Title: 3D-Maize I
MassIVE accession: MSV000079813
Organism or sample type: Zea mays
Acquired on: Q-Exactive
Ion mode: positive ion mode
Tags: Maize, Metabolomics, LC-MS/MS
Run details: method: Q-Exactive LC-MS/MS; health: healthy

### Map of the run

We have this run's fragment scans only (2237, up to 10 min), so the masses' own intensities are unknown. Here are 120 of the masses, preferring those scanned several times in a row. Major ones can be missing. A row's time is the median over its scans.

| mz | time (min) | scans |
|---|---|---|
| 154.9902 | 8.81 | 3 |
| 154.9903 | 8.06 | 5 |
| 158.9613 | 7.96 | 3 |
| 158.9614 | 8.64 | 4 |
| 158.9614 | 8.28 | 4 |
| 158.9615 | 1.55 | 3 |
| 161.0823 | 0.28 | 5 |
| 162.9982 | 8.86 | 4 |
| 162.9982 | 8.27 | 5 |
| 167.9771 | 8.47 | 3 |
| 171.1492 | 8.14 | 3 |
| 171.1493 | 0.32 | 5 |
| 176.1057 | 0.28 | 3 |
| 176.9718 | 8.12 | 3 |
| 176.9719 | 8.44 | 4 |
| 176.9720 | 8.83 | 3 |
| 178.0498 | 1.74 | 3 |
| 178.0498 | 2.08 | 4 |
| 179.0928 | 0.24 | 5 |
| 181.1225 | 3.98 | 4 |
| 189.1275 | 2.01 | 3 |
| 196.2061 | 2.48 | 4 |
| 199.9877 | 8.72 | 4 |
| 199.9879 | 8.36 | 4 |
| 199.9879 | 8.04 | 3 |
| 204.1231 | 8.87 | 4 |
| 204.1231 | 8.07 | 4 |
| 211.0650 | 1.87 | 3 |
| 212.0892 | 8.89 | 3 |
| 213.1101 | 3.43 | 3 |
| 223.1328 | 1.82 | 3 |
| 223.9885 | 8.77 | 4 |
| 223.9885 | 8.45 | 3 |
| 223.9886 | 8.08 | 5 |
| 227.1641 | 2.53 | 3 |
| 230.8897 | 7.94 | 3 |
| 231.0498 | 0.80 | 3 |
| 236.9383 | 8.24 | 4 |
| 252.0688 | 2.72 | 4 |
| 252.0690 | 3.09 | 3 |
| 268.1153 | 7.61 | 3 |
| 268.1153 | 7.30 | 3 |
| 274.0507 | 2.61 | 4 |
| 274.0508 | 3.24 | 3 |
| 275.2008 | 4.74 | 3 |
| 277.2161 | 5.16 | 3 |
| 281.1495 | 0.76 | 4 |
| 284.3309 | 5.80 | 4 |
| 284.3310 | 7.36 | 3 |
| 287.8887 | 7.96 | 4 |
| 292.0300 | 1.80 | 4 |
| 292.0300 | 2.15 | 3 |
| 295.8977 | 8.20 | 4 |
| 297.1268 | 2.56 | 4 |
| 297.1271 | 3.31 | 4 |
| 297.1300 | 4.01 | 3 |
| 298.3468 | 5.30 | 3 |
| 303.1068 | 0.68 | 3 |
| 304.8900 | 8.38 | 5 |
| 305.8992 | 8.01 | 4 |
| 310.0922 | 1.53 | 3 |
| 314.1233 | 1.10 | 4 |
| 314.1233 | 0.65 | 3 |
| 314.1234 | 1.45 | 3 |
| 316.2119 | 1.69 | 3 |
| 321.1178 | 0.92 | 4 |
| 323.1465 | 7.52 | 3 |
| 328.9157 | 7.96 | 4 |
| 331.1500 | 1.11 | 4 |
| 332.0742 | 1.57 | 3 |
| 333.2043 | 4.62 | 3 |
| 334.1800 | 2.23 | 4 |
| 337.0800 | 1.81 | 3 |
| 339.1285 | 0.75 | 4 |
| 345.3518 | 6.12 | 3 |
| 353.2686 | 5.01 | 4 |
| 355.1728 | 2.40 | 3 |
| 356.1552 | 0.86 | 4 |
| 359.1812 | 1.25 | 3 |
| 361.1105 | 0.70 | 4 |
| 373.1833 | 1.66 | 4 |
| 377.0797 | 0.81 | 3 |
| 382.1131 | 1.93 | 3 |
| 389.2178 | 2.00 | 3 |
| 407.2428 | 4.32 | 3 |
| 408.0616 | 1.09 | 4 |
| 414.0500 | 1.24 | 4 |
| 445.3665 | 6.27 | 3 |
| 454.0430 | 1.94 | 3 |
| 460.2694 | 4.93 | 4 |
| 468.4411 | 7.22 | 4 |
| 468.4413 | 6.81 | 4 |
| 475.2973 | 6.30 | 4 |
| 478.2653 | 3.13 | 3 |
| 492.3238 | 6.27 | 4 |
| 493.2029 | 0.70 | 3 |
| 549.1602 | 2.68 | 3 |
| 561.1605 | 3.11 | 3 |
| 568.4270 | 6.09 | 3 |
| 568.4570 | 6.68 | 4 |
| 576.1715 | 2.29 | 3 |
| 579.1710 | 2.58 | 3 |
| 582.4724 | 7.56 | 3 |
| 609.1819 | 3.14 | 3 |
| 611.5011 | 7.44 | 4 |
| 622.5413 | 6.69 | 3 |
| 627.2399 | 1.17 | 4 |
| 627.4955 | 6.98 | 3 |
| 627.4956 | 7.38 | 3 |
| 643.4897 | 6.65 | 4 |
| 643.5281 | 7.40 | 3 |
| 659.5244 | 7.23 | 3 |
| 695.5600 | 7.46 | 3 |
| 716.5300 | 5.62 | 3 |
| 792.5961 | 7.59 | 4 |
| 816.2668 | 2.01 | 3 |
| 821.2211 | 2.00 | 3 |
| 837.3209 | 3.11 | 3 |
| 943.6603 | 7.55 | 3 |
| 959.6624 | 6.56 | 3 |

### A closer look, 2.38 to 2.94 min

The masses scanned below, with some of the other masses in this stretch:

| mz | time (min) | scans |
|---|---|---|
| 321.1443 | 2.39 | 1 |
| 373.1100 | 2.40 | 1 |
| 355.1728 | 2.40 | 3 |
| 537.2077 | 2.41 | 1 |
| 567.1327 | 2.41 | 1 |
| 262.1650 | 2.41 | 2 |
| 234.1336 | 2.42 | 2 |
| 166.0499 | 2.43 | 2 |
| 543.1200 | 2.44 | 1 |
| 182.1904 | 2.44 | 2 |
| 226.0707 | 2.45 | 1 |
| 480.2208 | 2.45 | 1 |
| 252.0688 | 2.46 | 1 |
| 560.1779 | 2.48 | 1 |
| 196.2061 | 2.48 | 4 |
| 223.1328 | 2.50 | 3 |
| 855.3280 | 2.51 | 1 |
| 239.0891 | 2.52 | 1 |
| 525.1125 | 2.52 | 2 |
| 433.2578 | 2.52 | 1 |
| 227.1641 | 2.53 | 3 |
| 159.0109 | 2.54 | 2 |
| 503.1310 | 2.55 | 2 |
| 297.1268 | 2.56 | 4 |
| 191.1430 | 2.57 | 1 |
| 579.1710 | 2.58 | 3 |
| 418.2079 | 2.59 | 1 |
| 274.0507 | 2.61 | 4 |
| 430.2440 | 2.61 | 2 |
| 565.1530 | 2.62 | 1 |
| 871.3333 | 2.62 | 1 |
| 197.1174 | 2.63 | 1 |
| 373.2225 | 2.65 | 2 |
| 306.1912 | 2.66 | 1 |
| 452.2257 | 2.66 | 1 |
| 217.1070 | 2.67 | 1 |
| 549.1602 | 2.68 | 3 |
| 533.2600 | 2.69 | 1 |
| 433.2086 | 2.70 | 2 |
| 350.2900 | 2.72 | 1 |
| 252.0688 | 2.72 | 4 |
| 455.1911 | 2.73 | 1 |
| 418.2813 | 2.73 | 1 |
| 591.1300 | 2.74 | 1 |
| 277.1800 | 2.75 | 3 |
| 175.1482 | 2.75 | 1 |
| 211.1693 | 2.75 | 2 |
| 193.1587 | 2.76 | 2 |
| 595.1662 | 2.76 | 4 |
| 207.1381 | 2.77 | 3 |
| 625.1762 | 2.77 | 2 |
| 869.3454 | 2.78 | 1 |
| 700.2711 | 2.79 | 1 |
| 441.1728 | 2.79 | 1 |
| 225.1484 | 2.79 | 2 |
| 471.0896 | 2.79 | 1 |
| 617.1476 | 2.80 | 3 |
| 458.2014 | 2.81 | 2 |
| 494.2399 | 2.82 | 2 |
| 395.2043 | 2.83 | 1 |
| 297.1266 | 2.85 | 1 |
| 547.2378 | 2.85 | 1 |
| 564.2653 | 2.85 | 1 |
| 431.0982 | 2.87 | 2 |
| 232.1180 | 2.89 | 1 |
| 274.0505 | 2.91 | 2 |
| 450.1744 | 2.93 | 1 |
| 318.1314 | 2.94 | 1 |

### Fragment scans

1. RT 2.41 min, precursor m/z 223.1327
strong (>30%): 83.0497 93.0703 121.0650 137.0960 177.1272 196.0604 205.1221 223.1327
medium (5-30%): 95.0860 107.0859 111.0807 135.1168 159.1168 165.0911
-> C13H19O3+; most likely C13H18O3 as [M+H]+. No structure assigned. Estimated probability 0.84.
Peak formulas, by exact mass: 83.0497 C5H7O+; 93.0703 C7H9+; 95.0860 C7H11+; 107.0859 C8H11+; 111.0807 C7H11O+; 121.0650 C8H9O+; 135.1168 C10H15+ (C3H4O3 lost); 137.0960 C9H13O+ (C4H6O2 lost); 159.1168 C12H15+ (CH2O2 + H2O lost); 165.0911 C10H13O2+ (C3H6O lost); 177.1272 C12H17O+ (CH2O2 lost); 205.1221 C13H17O2+ (H2O lost); 223.1327 C13H19O3+ precursor

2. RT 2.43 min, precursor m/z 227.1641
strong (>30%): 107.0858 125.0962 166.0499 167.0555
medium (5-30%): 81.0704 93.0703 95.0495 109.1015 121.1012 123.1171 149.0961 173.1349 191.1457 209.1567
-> C13H23O3+; most likely C13H22O3 as [M+H]+. No structure assigned. Estimated probability 0.86.
Peak formulas, by exact mass: 81.0704 C6H9+; 93.0703 C7H9+; 95.0495 C6H7O+; 107.0858 C8H11+; 109.1015 C8H13+; 125.0962 C8H13O+; 149.0961 C10H13O+

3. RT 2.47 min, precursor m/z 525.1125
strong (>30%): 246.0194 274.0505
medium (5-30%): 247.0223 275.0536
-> Tentative composition C24H26N2NaO6S2+. Estimated probability 0.66.

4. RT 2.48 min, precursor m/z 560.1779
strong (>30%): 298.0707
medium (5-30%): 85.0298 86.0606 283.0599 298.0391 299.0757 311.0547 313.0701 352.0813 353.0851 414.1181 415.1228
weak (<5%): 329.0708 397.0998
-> C27H30NO12+; most likely C27H29NO12 as [M+H]+. No structure assigned. Estimated probability 0.80.
Peak formulas, by exact mass: 86.0606 C4H8NO+; 283.0599 C16H11O5+; 298.0707 C16H12NO5+; 311.0547 C17H11O6+; 313.0701 C17H13O6+; 329.0708 C10H17O12+; 352.0813 C19H14NO6+; 414.1181 C21H20NO8+

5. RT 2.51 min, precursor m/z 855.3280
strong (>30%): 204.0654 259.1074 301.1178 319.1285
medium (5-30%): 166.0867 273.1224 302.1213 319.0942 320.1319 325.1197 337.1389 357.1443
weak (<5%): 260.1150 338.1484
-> C41H51N4O16+; most likely C41H50N4O16 as [M+H]+. No structure assigned. Estimated probability 0.76.
Peak formulas, by exact mass: 166.0867 C9H12NO2+; 204.0654 C11H10NO3+; 259.1074 C14H15N2O3+; 260.1150 C11H18NO6+; 301.1178 C16H17N2O4+; 319.0942 C15H15N2O6+; 319.1285 C16H19N2O5+; 325.1197 C18H17N2O4+; 337.1389 C16H21N2O6+; 357.1443 C19H21N2O5+

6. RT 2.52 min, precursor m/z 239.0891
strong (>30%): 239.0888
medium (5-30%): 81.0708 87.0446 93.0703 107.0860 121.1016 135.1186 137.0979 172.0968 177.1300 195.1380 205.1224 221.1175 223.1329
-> Composition C10H16NaO5+; not identified further. This ion alone may not settle the call.

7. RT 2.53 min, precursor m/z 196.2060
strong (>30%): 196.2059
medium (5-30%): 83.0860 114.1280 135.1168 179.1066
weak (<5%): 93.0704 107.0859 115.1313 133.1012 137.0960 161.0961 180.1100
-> Tentatively N,N-Dicyclohexylmethylamine, CN(C1CCCCC1)C1CCCCC1 (C13H25N, [M+H]+). This scan alone may not settle the call. Estimated probability 0.61.
Peak formulas, by exact mass: 83.0860 C6H11+; 93.0704 C7H9+; 107.0859 C8H11+; 114.1280 C7H16N+ (C6H10 lost); 196.2059 C13H26N+ precursor
Structure candidates for C13H25N [M+H]+, most likely first: 0.61 N,N-Dicyclohexylmethylamine, CN(C1CCCCC1)C1CCCCC1; 0.09 N-hept-6-enylcyclohexanamine, C=CCCCCCNC1CCCCC1; 0.30 something else

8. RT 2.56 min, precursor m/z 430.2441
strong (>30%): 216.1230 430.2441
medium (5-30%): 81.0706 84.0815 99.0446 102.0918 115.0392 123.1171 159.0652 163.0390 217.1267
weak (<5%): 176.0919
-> Likely COC(=O)CCC(=O)OCCN1C(C)(C)CC(OC(=O)CCC(=O)OC)CC1(C)C (C21H35NO8, [M+H]+). Estimated probability 0.77. Likely class: Carboxylic acids and derivatives.
Peak formulas, by exact mass: 81.0706 C6H9+; 84.0815 C5H10N+ tetrahydropyridinium (piperidine type); 99.0446 C5H7O2+; 102.0918 C5H12NO+; 115.0392 C5H7O3+ (piece *C(=O)CCC(=O)OC); 159.0652 C7H11O4+ (piece *CCOC(=O)CCC(=O)OC); 163.0390 C9H7O3+; 176.0919 C7H14NO4+; 216.1230 C10H18NO4+; 430.2441 C21H36NO8+ precursor
Structure candidates for C21H35NO8 [M+H]+, most likely first: 0.77 COC(=O)CCC(=O)OCCN1C(C)(C)CC(OC(=O)CCC(=O)OC)CC1(C)C; 0.23 something else

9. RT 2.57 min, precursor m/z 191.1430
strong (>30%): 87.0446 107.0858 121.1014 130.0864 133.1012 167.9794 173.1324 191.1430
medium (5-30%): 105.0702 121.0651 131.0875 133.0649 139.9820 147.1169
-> Comes out with scan 2, and together they fit one molecule, C13H22O3, as [M+H]+ there and [M+H-2H2O]+ here. That would make the ion C13H19O+.

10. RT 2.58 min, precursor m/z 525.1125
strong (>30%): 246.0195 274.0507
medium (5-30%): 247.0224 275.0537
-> Tentative composition C24H26N2NaO6S2+. Estimated probability 0.66.

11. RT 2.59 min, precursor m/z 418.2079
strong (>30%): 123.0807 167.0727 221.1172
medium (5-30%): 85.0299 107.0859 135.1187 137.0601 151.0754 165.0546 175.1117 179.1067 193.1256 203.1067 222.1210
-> Composition C19H32NO9+; not identified further. Estimated probability 0.98.
Peak formulas, by exact mass: 107.0859 C8H11+; 123.0807 C8H11O+; 137.0601 C8H9O2+; 151.0754 C9H11O2+; 165.0546 C9H9O3+; 167.0727 C12H9N+•; 175.1117 C12H15O+; 179.1067 C11H15O2+; 203.1067 C13H15O2+; 221.1172 C13H17O3+

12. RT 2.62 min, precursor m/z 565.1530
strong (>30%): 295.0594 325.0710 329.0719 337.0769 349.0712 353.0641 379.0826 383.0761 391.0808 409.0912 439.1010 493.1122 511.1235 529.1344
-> Losses from the precursor: 2 H2O to 529.1344, 3 H2O to 511.1235. Formula: undetermined. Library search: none.

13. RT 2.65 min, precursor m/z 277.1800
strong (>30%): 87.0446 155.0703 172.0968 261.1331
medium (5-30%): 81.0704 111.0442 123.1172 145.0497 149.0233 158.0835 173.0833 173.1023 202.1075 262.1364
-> Tentative composition C17H25O3+. The call may need more than this one scan. Some main peaks are unassigned, so the spectrum may be mixed.

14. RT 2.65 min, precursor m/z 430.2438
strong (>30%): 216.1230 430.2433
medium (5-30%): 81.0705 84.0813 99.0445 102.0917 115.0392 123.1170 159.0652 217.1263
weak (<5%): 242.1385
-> Likely COC(=O)CCC(=O)OCCN1C(C)(C)CC(OC(=O)CCC(=O)OC)CC1(C)C (C21H35NO8, [M+H]+). Estimated probability 0.78.
Peak formulas, by exact mass: 81.0705 C6H9+; 84.0813 C5H10N+ tetrahydropyridinium (piperidine type); 99.0445 C5H7O2+; 102.0917 C5H12NO+; 115.0392 C5H7O3+ (piece *C(=O)CCC(=O)OC); 159.0652 C7H11O4+ (piece *CCOC(=O)CCC(=O)OC); 216.1230 C10H18NO4+; 242.1385 C12H20NO4+; 430.2433 C21H36NO8+ precursor
Structure candidates for C21H35NO8 [M+H]+, most likely first: 0.78 COC(=O)CCC(=O)OCCN1C(C)(C)CC(OC(=O)CCC(=O)OC)CC1(C)C; 0.22 something else

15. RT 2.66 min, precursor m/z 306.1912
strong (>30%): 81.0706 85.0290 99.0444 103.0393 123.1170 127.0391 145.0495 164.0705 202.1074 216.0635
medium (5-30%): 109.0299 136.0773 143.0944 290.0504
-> Composition C14H28NO6+; not identified further. Estimated probability 0.95.
Peak formulas, by exact mass: 81.0706 C6H9+; 85.0290 C4H5O2+; 99.0444 C5H7O2+; 103.0393 C4H7O3+; 127.0391 C6H7O3+; 145.0495 C6H9O4+; 164.0705 C9H10NO2+; 202.1074 C9H16NO4+

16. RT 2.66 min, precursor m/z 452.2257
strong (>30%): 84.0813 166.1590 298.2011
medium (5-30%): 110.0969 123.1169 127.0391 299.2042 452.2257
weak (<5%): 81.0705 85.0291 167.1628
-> Comes out with scan 8, and the two masses fit one molecule, C21H35NO8, as [M+H]+ there and [M+Na]+ here. Tentatively COC(=O)CCC(=O)OCCN1C(C)(C)CC(OC(=O)CCC(=O)OC)CC1(C)C (C21H35NO8, [M+Na]+). Estimated probability 0.52.
Peak formulas, by exact mass: 81.0705 C6H9+; 84.0813 C5H10N+; 85.0291 C4H5O2+; 110.0969 C7H12N+; 127.0391 C6H7O3+; 166.1590 C11H20N+; 452.2257 C21H35NNaO8+ precursor
Structure candidates for C21H35NO8 [M+Na]+, most likely first: 0.52 COC(=O)CCC(=O)OCCN1C(C)(C)CC(OC(=O)CCC(=O)OC)CC1(C)C; 0.48 something else

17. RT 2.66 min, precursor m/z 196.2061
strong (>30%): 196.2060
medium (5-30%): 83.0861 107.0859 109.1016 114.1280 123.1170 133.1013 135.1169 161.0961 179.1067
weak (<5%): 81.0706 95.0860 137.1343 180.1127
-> Composition C13H26N+; not identified further.

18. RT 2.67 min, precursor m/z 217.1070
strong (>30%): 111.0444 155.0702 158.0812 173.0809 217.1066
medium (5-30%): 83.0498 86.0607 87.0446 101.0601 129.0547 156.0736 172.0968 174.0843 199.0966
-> Tentatively Lactone G (AA-DEG), O=C1CCCCC(=O)OCCOCCO1 (C10H16O5, [M+H]+). This scan alone may not settle the call. Estimated probability 0.58.
Peak formulas, by exact mass: 83.0498 C5H7O+; 87.0446 C4H7O2+; 101.0601 C5H9O2+; 111.0444 C6H7O2+; 129.0547 C6H9O3+ (C4H8O2 lost); 155.0702 C8H11O3+ (C2H6O2 lost); 173.0809 C8H13O4+ (C2H4O lost); 199.0966 C10H15O4+ (H2O lost); 217.1066 C10H17O5+ precursor
Structure candidates for C10H16O5 [M+H]+, most likely first: 0.58 Lactone G (AA-DEG), O=C1CCCCC(=O)OCCOCCO1; 0.42 something else

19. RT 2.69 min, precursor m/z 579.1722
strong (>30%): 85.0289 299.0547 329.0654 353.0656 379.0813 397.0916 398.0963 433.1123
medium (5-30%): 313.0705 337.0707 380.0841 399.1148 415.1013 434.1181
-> [M+H]+ of C27H30O14; a weak lead is CC1OC(OC2C(c3c(O)cc4oc(-c5ccc(O)c(O)c5)cc(=O)c4c3O)OC(C)C(O)C2O)C(O)C(O)C1O or something close to it. Estimated probability 0.51. Likely class: Flavonoids.
Peak formulas, by exact mass: 85.0289 C4H5O2+; 299.0547 C16H11O6+; 313.0705 C17H13O6+; 329.0654 C17H13O7+; 337.0707 C19H13O6+; 353.0656 C19H13O7+; 397.0916 C21H17O8+; 399.1148 C14H23O13+; 433.1123 C21H21O10+
Structure candidates for C27H30O14 [M+H]+, most likely first: 0.10 CC1OC(OC2C(c3c(O)cc4oc(-c5ccc(O)c(O)c5)cc(=O)c4c3O)OC(C)C(O)C2O)C(O)C(O)C1O; 0.90 something else

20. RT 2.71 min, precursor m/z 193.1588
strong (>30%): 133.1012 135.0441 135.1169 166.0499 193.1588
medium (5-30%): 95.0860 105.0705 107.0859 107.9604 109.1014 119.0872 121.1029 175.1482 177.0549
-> Composition C13H21O+; not identified further. Some main peaks are unassigned, so the spectrum may be mixed.

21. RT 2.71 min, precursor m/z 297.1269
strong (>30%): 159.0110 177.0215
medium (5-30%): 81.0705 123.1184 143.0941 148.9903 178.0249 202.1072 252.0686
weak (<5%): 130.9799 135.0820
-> Losses from the precursor: C2H7N to 252.0686. Small ions: 81.0705 C6H9+. Formula: undetermined. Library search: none.

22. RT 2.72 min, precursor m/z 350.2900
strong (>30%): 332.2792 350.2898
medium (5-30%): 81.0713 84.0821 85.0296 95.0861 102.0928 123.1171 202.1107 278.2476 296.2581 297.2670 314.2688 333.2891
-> C18H40NO5+; most likely C18H39NO5 as [M+H]+. No structure assigned. Estimated probability 0.93.
Peak formulas, by exact mass: 85.0296 C4H5O2+; 95.0861 C7H11+; 278.2476 C18H32NO+; 296.2581 C18H34NO2+ (3 H2O lost); 314.2688 C18H36NO3+ (2 H2O lost); 332.2792 C18H38NO4+ (H2O lost); 350.2898 C18H40NO5+ precursor

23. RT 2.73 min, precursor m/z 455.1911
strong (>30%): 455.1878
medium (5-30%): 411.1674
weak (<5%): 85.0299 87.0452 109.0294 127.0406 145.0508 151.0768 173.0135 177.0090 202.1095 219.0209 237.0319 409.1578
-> Tentative composition C20H32NaO10+. This ion alone may not settle the call.

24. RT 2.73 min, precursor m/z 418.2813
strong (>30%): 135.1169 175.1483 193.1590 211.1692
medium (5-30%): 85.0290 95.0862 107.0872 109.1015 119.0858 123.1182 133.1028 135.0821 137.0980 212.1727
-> C21H40NO7+; most likely C21H36O7 as [M+NH4]+. No structure assigned. Estimated probability 0.88.
Peak formulas, by exact mass: 85.0290 C4H5O2+; 95.0862 C7H11+; 109.1015 C8H13+; 119.0858 C9H11+; 135.1169 C10H15+; 175.1483 C13H19+; 193.1590 C13H21O+; 211.1692 C13H23O2+

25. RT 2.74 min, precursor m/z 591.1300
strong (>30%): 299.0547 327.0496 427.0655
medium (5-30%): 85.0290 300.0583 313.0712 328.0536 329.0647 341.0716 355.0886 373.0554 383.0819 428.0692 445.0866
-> C27H27O15+; most likely C27H26O15 as [M+H]+. No structure assigned. Estimated probability 0.90.
Peak formulas, by exact mass: 85.0290 C4H5O2+; 299.0547 C16H11O6+; 313.0712 C17H13O6+; 327.0496 C17H11O7+; 341.0716 C11H17O12+; 355.0886 C12H19O12+; 373.0554 C18H13O9+; 383.0819 C13H19O13+; 427.0655 C21H15O10+

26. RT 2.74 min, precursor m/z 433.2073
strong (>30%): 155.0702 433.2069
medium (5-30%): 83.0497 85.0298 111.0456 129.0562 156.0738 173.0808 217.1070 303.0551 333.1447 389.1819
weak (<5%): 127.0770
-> Tentatively Lactone G (AA-DEG), O=C1CCCCC(=O)OCCOCCO1 (C10H16O5, [2M+H]+). This ion alone may not settle the call. Estimated probability 0.58.
Peak formulas, by exact mass: 83.0497 C5H7O+; 155.0702 C8H11O3+; 173.0808 C8H13O4+; 217.1070 C10H17O5+; 389.1819 C18H29O9+ (C2H4O lost); 433.2069 C20H33O10+ precursor

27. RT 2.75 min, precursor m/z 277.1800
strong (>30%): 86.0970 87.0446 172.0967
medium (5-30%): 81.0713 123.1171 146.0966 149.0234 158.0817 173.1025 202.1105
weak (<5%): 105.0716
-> Small ions: 87.0446 C4H7O2+, 86.0970 C5H12N+. Possible markers: 86.0970 (leucine or isoleucine immonium). Formula: undetermined. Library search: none.

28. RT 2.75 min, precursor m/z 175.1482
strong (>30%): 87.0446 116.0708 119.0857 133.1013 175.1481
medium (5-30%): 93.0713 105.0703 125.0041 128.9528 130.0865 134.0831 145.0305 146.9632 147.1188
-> Composition C13H19+; not identified further. This ion alone may not settle the call. Some main peaks are unassigned, so the spectrum may be mixed.

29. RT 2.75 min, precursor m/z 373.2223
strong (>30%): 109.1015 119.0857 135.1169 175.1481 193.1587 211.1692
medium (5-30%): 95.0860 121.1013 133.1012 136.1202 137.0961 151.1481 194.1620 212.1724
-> C19H33O7+; most likely C19H32O7 as [M+H]+. No structure assigned. Estimated probability 0.98. Likely class: Fatty Acyls.
Peak formulas, by exact mass: 95.0860 C7H11+; 109.1015 C8H13+; 119.0857 C9H11+; 133.1012 C10H13+; 135.1169 C10H15+; 137.0961 C9H13O+; 151.1481 C11H19+; 175.1481 C13H19+; 193.1587 C13H21O+; 211.1692 C13H23O2+
Structure candidates for C19H32O7 [M+H]+, most likely first: 0.12 CC1=CC(=O)CC(C)(C)C1CCC(C)OC1OC(CO)C(O)C(O)C1O; 0.88 something else

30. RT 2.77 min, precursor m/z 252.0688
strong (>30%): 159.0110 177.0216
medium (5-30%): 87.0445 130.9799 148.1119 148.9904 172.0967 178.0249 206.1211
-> Small ions: 148.1119 C10H14N+, 87.0445 C4H7O2+. Formula: undetermined. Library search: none.

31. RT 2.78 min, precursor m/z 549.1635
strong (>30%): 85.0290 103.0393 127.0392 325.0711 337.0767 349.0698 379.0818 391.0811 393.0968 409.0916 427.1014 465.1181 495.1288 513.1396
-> C26H29O13+; most likely C26H28O13 as [M+H]+. No structure assigned. Estimated probability 0.97. Likely class: Flavonoids.
Peak formulas, by exact mass: 85.0290 C4H5O2+; 103.0393 C4H7O3+; 127.0392 C6H7O3+; 325.0711 C18H13O6+; 337.0767 C12H17O11+; 427.1014 C22H19O9+; 465.1181 C25H21O9+; 495.1288 C26H23O10+ (3 H2O lost); 513.1396 C26H25O11+ (2 H2O lost)

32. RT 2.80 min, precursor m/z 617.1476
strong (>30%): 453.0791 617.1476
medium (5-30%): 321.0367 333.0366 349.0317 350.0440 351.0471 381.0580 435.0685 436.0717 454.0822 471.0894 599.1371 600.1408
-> Likely 2''-O-rhamnosylisoorietin, CC1OC(OC2C(c3c(O)cc4oc(-c5ccc(O)c(O)c5)cc(=O)c4c3O)OC(CO)C(O)C2O)C(O)C(O)C1O or a close isomer (C27H30O15, [M+Na]+). Estimated probability 0.85.
Peak formulas, by exact mass: 321.0367 C16H10NaO6+; 333.0366 C17H10NaO6+; 349.0317 C17H10NaO7+; 351.0471 C17H12NaO7+; 381.0580 C18H14NaO8+; 435.0685 C21H16NaO9+; 453.0791 C21H18NaO10+; 471.0894 C21H20NaO11+; 599.1371 C27H28NaO14+ (H2O lost); 617.1476 C27H30NaO15+ precursor
Structure candidates for C27H30O15 [M+Na]+, most likely first: 0.33 2''-O-rhamnosylisoorietin, CC1OC(OC2C(c3c(O)cc4oc(-c5ccc(O)c(O)c5)cc(=O)c4c3O)OC(CO)C(O)C2O)C(O)C(O)C1O; 0.04 Orientin 2''-O-rhamnoside, CC1OC(OC2C(c3c(O)cc(O)c4c(=O)cc(-c5ccc(O)c(O)c5)oc34)OC(CO)C(O)C2O)C(O)C(O)C1O; 0.63 something else

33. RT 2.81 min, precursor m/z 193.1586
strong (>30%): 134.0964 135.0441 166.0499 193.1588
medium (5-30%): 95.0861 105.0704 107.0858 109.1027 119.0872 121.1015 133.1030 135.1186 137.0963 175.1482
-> Composition C13H21O+; not identified further. Some main peaks are unassigned, so the spectrum may be mixed.

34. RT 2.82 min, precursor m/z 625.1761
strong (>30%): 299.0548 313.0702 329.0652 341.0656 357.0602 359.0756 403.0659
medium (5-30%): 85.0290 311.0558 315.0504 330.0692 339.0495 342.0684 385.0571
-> Composition C28H33O16+; not identified further. Estimated probability 1.00. Likely class: Flavonoids.
Peak formulas, by exact mass: 85.0290 C4H5O2+; 299.0548 C16H11O6+; 311.0558 C17H11O6+; 313.0702 C17H13O6+; 315.0504 C16H11O7+; 329.0652 C17H13O7+; 339.0495 C18H11O7+; 341.0656 C18H13O7+; 357.0602 C18H13O8+; 359.0756 C18H15O8+; 385.0571 C19H13O9+; 403.0659 C19H15O10+

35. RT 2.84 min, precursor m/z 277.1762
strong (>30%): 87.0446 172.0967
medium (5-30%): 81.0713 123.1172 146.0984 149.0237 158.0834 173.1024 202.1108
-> Tentative composition C12H25N2O5+. Estimated probability 0.90.
Peak formulas, by exact mass: 87.0446 C4H7O2+; 149.0237 C8H5O3+; 172.0967 C8H14NO3+

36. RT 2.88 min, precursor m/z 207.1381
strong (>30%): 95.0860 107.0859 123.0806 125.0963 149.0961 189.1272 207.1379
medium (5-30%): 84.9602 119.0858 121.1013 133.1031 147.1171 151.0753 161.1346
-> Composition C13H19O2+; not identified further. Estimated probability 1.00.
Peak formulas, by exact mass: 95.0860 C7H11+; 107.0859 C8H11+; 119.0858 C9H11+ (C4H8O2 lost); 123.0806 C8H11O+ (C5H8O lost); 125.0963 C8H13O+ (C5H6O lost); 147.1171 C11H15+ (C2H4O2 lost); 149.0961 C10H13O+ (C3H6O lost); 151.0753 C9H11O2+ (C4H8 lost); 189.1272 C13H17O+ (H2O lost); 207.1379 C13H19O2+ precursor

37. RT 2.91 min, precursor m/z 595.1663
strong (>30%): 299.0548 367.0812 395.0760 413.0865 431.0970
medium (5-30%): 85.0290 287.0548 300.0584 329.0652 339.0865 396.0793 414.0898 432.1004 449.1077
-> Appears at about the same time as scan 32, and together they fit one molecule, C27H30O15, as [M+Na]+ there and [M+H]+ here. The ion is then C27H31O15+.
Peak formulas, by exact mass: 85.0290 C4H5O2+; 287.0548 C15H11O6+; 299.0548 C16H11O6+; 329.0652 C17H13O7+; 339.0865 C19H15O6+; 367.0812 C20H15O7+; 413.0865 C21H17O9+; 431.0970 C21H19O10+; 449.1077 C21H21O11+

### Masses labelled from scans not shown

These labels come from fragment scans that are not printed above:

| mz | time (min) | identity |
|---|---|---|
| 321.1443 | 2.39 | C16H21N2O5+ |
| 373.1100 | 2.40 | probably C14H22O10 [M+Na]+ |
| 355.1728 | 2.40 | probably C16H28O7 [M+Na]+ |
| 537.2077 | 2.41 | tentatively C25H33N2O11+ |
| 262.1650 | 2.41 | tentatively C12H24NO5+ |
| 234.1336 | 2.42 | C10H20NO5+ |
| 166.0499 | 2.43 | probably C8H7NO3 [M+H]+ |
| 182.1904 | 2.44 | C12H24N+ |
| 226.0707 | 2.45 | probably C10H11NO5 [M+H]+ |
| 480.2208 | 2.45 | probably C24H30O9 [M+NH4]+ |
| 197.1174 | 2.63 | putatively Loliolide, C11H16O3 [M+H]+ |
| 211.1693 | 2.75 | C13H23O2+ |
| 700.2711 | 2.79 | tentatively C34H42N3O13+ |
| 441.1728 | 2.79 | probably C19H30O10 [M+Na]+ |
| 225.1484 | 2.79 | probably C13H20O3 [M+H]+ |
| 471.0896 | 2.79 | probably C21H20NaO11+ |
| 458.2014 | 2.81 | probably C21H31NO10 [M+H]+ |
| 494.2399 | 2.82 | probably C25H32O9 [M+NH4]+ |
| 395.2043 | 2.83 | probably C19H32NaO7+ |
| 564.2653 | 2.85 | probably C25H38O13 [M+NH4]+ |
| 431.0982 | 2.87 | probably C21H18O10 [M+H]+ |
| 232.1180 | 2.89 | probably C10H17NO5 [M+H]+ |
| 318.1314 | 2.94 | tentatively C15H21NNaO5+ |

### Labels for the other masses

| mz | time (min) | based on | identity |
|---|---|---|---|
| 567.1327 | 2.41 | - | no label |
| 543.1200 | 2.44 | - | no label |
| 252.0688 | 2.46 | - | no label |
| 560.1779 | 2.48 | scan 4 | probably C27H29NO12 [M+H]+ |
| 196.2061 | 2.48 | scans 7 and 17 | tentatively N,N-Dicyclohexylmethylamine, C13H25N [M+H]+, usually a lab contaminant |
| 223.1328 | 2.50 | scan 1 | probably C13H18O3 [M+H]+ |
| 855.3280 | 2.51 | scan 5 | probably C41H50N4O16 [M+H]+ |
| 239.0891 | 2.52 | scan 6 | probably C10H16NaO5+ |
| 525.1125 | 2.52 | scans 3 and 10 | tentatively C24H26N2NaO6S2+ |
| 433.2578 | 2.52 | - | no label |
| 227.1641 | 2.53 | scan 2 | probably C13H22O3 [M+H]+ |
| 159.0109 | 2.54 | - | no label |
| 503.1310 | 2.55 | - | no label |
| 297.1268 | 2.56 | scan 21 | no label |
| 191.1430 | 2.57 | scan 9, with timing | probably [M+H-2H2O]+ of the molecule that gives 227.1641 (C13H22O3) |
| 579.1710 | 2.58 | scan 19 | tentatively CC1OC(OC2C(c3c(O)cc4oc(-c5ccc(O)c(O)c5)cc(=O)c4c3O)OC(C)C(O)C2O)C(O)C(O)C1O or an isomer, C27H30O14 [M+H]+ |
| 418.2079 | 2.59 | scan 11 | C19H32NO9+ |
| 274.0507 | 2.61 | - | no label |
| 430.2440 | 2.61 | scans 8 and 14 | likely COC(=O)CCC(=O)OCCN1C(C)(C)CC(OC(=O)CCC(=O)OC)CC1(C)C, C21H35NO8 [M+H]+, usually a lab contaminant |
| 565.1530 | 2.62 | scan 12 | no label |
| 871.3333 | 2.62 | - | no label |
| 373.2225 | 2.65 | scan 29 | probably C19H32O7 [M+H]+ |
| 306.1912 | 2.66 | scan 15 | C14H28NO6+ |
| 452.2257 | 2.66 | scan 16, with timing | probably [M+Na]+ of the molecule that gives 430.2440 (C21H35NO8), usually a lab contaminant |
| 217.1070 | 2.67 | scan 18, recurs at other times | tentatively Lactone G (AA-DEG), C10H16O5 [M+H]+, usually a lab contaminant (perhaps background, or a peak's tail) |
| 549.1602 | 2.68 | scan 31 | probably C26H28O13 [M+H]+ |
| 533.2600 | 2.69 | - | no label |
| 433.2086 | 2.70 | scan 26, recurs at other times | tentatively Lactone G (AA-DEG), C10H16O5 [2M+H]+, usually a lab contaminant (perhaps background, or a peak's tail) |
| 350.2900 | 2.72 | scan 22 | probably C18H39NO5 [M+H]+ |
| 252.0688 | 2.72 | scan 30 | no label |
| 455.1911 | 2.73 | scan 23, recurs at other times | tentatively C20H32NaO10+ (perhaps background, or a peak's tail) |
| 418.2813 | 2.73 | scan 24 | probably C21H36O7 [M+NH4]+ |
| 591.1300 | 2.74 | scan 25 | probably C27H26O15 [M+H]+ |
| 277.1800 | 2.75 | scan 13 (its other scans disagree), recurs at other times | tentatively C17H25O3+ (the spectrum may be mixed) (perhaps background, or a peak's tail) |
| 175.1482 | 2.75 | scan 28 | probably C13H19+ (the spectrum may be mixed) |
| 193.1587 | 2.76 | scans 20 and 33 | probably C13H21O+ (the spectrum may be mixed) |
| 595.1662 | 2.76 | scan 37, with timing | probably [M+H]+ of the molecule that gives 617.1476 (likely 2''-O-rhamnosylisoorietin or an isomer) |
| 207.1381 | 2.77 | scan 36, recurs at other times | C13H19O2+ (perhaps background, or a peak's tail) |
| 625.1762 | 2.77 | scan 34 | C28H33O16+ |
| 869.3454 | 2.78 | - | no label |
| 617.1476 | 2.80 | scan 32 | likely 2''-O-rhamnosylisoorietin or an isomer, C27H30O15 [M+Na]+ |
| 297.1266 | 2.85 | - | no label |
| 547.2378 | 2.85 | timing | probably [M+H]+ of the molecule that gives 564.2653 (C25H38O13) |
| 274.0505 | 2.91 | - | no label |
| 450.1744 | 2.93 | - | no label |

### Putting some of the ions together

- At 2.53 min, 2 masses probably come from one molecule, C13H22O3: 227.1641 [M+H]+ and 191.1430 [M+H-2H2O]+.
- At 2.61 min, 2 masses probably come from one molecule, likely COC(=O)CCC(=O)OCCN1C(C)(C)CC(OC(=O)CCC(=O)OC)CC1(C)C (C21H35NO8), usually a lab contaminant: 430.2440 [M+H]+ and 452.2257 [M+Na]+.
- At 2.80 min, 2 masses probably come from one molecule, likely 2''-O-rhamnosylisoorietin or an isomer (C27H30O15): 617.1476 [M+Na]+ and 595.1662 [M+H]+.
- At 2.85 min, 2 masses probably come from one molecule, C25H38O13: 564.2653 [M+NH4]+ and 547.2378 [M+H]+.